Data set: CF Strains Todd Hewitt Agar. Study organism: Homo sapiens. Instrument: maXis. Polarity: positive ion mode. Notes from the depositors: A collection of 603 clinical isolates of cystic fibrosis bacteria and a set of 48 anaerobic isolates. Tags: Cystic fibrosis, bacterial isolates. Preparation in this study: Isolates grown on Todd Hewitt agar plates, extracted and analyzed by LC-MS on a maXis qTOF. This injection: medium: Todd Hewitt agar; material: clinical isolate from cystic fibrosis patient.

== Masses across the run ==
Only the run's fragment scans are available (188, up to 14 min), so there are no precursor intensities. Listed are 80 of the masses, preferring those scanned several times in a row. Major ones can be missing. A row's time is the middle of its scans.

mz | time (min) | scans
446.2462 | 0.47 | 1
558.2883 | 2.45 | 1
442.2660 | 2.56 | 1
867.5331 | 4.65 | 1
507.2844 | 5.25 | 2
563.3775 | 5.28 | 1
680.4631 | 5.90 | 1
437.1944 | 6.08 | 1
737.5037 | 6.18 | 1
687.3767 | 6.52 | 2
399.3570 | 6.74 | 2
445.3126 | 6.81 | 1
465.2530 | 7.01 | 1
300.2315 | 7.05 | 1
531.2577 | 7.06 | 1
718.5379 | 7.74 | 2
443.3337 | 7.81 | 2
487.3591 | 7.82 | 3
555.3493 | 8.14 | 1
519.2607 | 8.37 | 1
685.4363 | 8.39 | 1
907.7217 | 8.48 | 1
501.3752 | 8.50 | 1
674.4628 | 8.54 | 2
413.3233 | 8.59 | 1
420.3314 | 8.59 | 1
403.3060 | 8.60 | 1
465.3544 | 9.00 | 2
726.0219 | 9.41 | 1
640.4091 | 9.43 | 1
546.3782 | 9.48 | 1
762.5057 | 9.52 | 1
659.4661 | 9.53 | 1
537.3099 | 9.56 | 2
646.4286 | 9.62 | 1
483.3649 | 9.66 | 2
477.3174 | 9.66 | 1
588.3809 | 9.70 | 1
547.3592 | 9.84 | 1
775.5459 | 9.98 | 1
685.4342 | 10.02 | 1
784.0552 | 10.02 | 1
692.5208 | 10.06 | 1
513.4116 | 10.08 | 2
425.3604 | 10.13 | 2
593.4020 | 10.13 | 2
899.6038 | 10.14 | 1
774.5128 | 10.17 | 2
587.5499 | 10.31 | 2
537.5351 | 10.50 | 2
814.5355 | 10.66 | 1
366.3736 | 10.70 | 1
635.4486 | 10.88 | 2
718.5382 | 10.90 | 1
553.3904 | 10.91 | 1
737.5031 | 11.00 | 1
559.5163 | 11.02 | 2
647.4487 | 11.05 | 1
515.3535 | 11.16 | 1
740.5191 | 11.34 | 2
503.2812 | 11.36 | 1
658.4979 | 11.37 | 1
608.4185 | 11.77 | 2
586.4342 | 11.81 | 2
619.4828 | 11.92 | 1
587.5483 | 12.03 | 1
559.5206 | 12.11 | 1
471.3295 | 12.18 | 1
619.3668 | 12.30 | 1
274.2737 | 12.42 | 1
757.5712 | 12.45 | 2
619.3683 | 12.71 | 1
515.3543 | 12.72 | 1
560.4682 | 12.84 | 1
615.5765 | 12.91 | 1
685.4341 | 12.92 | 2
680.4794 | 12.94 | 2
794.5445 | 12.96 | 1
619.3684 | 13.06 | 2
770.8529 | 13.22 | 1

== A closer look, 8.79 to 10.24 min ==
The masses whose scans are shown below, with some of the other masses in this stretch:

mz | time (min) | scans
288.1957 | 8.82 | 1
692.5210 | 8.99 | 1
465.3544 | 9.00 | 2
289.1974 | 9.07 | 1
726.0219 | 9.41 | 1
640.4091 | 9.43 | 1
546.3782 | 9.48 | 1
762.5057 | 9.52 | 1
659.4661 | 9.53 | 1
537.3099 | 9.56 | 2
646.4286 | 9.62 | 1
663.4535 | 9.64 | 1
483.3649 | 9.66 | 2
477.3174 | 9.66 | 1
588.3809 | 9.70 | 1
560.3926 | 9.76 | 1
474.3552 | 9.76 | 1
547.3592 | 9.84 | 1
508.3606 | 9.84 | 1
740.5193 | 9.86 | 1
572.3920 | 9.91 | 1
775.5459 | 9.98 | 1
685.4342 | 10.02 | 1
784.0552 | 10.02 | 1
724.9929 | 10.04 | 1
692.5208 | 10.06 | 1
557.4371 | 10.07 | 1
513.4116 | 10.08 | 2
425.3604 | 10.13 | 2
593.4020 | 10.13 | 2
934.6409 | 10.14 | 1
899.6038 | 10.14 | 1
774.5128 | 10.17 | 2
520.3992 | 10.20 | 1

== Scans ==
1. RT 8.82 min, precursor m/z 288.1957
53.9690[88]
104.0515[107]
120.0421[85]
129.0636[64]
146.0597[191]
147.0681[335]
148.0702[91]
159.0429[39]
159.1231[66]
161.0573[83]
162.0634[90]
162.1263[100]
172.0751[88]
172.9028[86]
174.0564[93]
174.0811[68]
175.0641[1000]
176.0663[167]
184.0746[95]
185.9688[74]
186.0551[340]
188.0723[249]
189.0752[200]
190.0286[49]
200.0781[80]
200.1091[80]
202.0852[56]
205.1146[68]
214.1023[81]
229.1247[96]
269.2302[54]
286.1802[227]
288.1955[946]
The ion is C18H26NO2+.

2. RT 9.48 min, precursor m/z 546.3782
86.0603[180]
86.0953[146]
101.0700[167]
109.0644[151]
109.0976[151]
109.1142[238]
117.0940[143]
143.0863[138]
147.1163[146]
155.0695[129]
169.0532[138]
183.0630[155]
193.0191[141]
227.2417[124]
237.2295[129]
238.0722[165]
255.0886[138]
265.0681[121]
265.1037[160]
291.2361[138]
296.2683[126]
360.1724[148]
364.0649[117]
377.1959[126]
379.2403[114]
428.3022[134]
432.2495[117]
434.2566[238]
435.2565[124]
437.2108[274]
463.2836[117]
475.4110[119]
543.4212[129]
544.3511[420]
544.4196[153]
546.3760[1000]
Fragments with one fitting formula: 147.1163 C11H15+, 143.0863 C11H11+, 101.0700 C4H9N2O+, 86.0953 C5H12N+, 86.0603 C4H8NO+.

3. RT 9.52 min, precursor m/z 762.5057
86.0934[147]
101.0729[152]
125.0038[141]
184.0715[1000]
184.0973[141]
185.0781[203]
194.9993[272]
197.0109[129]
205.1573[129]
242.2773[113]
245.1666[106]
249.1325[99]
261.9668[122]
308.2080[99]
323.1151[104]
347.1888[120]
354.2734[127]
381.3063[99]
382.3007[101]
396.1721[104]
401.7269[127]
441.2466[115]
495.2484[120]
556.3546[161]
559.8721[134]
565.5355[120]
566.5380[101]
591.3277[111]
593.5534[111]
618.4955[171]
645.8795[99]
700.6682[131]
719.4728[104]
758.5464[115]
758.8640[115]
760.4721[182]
Tentative composition C43H73NO8P+. Likely class: Glycerophospholipids.
Annotated peaks: 565.5355: C40H69O+ | 556.3546: C33H51NO4P+ | 495.2484: C26H40O7P+ | 354.2734: C17H41NO4P+ | 205.1573: C14H21O+ | 184.0973: C9H14NO3+ | 184.0715: C5H15NO4P+

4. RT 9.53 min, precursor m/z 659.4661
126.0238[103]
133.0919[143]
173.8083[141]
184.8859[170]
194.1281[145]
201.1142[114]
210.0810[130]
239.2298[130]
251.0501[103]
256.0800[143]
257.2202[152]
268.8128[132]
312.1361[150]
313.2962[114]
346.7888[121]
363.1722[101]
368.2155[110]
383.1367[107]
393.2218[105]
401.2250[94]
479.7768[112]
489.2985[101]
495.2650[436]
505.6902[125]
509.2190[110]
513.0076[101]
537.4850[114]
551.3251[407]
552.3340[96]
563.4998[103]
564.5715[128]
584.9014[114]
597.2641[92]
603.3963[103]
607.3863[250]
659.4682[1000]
Tentative composition C36H68O8P+. This ion alone may not settle the call. Some main peaks are unassigned, so the spectrum may be mixed.

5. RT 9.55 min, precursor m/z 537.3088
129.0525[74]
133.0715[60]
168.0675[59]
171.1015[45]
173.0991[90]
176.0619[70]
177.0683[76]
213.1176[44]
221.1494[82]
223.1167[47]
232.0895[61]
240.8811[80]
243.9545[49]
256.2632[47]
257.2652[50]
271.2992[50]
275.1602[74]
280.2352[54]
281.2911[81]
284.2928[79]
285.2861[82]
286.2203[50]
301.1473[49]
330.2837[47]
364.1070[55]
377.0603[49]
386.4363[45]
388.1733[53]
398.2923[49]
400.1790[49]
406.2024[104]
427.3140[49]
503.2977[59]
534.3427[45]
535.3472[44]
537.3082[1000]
Tentative composition C31H47NaO4P+. This ion alone may not settle the call.

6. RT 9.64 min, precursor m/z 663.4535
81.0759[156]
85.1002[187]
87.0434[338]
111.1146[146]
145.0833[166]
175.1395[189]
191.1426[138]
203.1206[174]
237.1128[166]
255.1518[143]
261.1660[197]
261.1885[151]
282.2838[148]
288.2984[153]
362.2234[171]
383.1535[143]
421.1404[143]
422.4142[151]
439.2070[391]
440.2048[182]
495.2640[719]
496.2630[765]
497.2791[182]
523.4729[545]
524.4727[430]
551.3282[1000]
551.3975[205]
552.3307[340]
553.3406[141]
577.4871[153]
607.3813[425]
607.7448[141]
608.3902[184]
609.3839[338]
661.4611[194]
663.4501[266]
Tentatively Tris(2,4-di-tert-butylphenyl)phosphate, CC(C)(C)c1ccc(OP(=O)(Oc2ccc(C(C)(C)C)cc2C(C)(C)C)Oc2ccc(C(C)(C)C)cc2C(C)(C)C)c(C(C)(C)C)c1 or a related isomer (C42H63O4P, [M+H]+).

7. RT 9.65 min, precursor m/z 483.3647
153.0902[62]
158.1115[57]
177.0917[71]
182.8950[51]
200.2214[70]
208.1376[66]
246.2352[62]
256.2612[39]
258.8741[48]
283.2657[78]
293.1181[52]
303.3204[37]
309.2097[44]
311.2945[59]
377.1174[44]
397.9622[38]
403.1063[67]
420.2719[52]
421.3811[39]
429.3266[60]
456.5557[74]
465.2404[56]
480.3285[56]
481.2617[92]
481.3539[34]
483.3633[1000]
Tentative composition C26H52NaO6+. This ion alone may not settle the call.

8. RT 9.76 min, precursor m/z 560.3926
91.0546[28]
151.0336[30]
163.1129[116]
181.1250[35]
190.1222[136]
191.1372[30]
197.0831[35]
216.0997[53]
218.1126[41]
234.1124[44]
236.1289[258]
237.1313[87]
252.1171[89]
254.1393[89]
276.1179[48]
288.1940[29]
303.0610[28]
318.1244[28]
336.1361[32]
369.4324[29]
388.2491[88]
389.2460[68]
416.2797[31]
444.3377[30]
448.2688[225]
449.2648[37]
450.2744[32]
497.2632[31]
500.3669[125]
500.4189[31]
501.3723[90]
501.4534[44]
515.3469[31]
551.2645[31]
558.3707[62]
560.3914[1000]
Likely formula C31H55NO6 ([M+Na]+, ion C31H55NNaO6+). This scan alone may not settle the call.
Annotated peaks: 560.3914: C31H55NNaO6+ (precursor) | 500.3669: C29H51NNaO4+ (C2H4O2 lost) | 448.2688: C23H39NNaO6+ | 276.1179: C13H19NNaO4+ | 254.1393: C13H20NO4+ | 236.1289: C13H18NO3+ | 234.1124: C13H16NO3+ | 218.1126: C11H17NNaO2+ | 190.1222: C12H16NO+ | 91.0546: C7H7+

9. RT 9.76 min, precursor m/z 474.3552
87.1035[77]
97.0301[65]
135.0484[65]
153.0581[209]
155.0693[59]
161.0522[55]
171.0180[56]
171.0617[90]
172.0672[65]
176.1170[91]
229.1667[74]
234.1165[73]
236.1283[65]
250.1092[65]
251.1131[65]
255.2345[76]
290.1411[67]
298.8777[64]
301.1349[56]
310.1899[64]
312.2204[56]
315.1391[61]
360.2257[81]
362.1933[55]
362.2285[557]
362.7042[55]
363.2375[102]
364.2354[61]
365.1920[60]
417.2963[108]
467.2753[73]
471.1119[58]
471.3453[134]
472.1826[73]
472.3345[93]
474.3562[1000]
Tentative composition C29H48NO4+. This scan alone may not settle the call.

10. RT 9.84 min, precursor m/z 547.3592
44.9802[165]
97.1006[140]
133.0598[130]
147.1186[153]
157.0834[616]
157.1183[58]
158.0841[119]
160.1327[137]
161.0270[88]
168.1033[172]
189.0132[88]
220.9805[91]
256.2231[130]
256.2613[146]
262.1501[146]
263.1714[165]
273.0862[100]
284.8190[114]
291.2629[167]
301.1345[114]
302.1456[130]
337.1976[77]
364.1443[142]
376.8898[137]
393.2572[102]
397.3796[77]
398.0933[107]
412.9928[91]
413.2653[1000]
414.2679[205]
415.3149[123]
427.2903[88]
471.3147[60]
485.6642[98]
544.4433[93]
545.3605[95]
Neutral losses: C5H8O4 to 415.3149. Fragments with one fitting formula: 97.1006 C7H13+.

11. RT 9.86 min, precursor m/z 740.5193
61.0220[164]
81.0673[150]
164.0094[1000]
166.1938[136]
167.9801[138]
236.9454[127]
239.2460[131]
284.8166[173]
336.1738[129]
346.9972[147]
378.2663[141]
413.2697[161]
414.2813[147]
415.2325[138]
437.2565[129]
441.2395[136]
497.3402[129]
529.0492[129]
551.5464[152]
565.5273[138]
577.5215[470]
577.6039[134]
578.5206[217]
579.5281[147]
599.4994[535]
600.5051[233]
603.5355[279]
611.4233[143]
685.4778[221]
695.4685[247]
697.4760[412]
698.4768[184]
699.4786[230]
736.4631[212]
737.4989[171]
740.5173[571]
Tentative composition C39H76NNaO8P+. Likely class: Glycerophospholipids.
Annotated peaks: 740.5173: C39H76NNaO8P+ (precursor) | 697.4760: C37H71NaO8P+ (C2H5N lost) | 599.4994: C37H68NaO4+ | 577.5215: C37H69O4+ | 565.5273: C38H70NaO+ | 441.2395: C21H39NaO6P+ | 167.9801: C4H4NNaO3P+

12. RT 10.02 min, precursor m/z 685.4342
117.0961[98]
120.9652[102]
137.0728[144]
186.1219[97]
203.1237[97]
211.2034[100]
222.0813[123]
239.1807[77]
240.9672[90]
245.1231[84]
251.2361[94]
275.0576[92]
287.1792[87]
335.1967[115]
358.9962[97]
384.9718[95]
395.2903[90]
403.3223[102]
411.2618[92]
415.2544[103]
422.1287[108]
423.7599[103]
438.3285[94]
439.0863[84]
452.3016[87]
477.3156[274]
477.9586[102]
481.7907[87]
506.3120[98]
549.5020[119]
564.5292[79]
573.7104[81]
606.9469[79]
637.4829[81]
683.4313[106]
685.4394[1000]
Tentative composition C42H63NaO4P+. This ion alone may not settle the call.

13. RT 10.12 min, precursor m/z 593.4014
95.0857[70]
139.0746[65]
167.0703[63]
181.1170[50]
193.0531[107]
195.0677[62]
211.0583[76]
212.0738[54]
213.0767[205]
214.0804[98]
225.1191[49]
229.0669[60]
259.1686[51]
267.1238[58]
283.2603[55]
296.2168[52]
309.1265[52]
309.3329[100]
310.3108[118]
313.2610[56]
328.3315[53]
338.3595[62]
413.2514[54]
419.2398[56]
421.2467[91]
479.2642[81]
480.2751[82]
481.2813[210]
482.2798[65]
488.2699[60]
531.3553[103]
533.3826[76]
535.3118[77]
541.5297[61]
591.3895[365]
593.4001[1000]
Tentative composition C32H58NaO8+. This scan alone may not settle the call.

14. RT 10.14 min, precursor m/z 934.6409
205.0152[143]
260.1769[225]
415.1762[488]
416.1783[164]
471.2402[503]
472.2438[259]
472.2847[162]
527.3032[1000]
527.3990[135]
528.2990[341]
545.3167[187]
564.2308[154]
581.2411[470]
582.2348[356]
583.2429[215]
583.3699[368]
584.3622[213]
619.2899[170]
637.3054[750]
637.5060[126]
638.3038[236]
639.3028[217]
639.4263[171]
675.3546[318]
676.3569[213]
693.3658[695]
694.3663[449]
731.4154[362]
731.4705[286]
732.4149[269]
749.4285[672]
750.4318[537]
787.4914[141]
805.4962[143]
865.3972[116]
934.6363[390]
Tentative composition C56H88NO10+. This ion alone may not settle the call.
Annotated peaks: 934.6363: C56H88NO10+ (precursor) | 749.4285: C44H61O10+ | 731.4705: C42H67O10+ | 693.3658: C40H53O10+ | 639.4263: C39H59O7+ | 637.5060: C38H69O7+ | 582.2348: C31H36NO10+ | 581.2411: C32H37O10+ | 472.2847: C31H38NO3+

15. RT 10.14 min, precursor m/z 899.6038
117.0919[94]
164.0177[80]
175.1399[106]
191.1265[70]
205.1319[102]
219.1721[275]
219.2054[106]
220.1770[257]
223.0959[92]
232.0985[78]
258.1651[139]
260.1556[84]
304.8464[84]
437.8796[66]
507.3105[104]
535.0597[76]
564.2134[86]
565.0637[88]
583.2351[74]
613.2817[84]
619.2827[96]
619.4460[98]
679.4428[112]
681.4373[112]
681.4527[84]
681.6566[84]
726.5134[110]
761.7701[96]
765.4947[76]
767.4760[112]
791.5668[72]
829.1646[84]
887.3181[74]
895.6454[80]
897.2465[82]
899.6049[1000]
Tentative composition C56H83O9+. This ion alone may not settle the call.

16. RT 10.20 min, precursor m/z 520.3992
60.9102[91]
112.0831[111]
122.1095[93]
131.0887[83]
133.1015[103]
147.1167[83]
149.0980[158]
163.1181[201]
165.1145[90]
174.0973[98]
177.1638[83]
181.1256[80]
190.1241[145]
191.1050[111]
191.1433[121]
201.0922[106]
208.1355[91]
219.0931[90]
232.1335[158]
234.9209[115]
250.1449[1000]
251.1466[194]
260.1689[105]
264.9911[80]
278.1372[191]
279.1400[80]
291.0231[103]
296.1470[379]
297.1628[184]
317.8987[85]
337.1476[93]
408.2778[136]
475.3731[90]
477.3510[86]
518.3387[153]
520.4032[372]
Fragments with one fitting formula: 147.1167 C11H15+, 133.1015 C10H13+.

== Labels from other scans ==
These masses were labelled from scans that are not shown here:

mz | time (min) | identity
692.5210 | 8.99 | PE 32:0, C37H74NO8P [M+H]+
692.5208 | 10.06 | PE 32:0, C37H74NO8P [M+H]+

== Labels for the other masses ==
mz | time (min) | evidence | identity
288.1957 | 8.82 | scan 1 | probably C18H26NO2+
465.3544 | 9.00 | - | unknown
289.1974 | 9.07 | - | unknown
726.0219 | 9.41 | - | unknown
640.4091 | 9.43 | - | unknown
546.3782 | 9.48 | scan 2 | unknown
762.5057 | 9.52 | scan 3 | tentatively C43H73NO8P+
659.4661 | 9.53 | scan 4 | tentatively C36H68O8P+ (the spectrum may be mixed)
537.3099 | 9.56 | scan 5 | tentatively C31H47NaO4P+
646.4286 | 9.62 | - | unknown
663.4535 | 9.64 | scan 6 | tentatively Tris(2,4-di-tert-butylphenyl)phosphate or an isomer, C42H63O4P [M+H]+, usually a lab contaminant
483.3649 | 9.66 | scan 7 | tentatively C26H52NaO6+
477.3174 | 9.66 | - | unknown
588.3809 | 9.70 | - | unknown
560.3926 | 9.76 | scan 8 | probably C31H55NO6 [M+Na]+
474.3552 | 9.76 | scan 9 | tentatively C29H48NO4+
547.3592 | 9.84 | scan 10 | unknown
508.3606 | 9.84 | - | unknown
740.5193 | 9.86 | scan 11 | tentatively C39H76NNaO8P+
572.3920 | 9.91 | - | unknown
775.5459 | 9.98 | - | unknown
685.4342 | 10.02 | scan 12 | tentatively C42H63NaO4P+
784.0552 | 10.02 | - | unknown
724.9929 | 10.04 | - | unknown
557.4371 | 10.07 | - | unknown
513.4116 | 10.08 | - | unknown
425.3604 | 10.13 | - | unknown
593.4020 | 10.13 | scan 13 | tentatively C32H58NaO8+
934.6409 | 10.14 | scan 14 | tentatively C56H88NO10+
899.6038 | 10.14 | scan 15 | tentatively C56H83O9+
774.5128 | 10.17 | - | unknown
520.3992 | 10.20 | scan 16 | unknown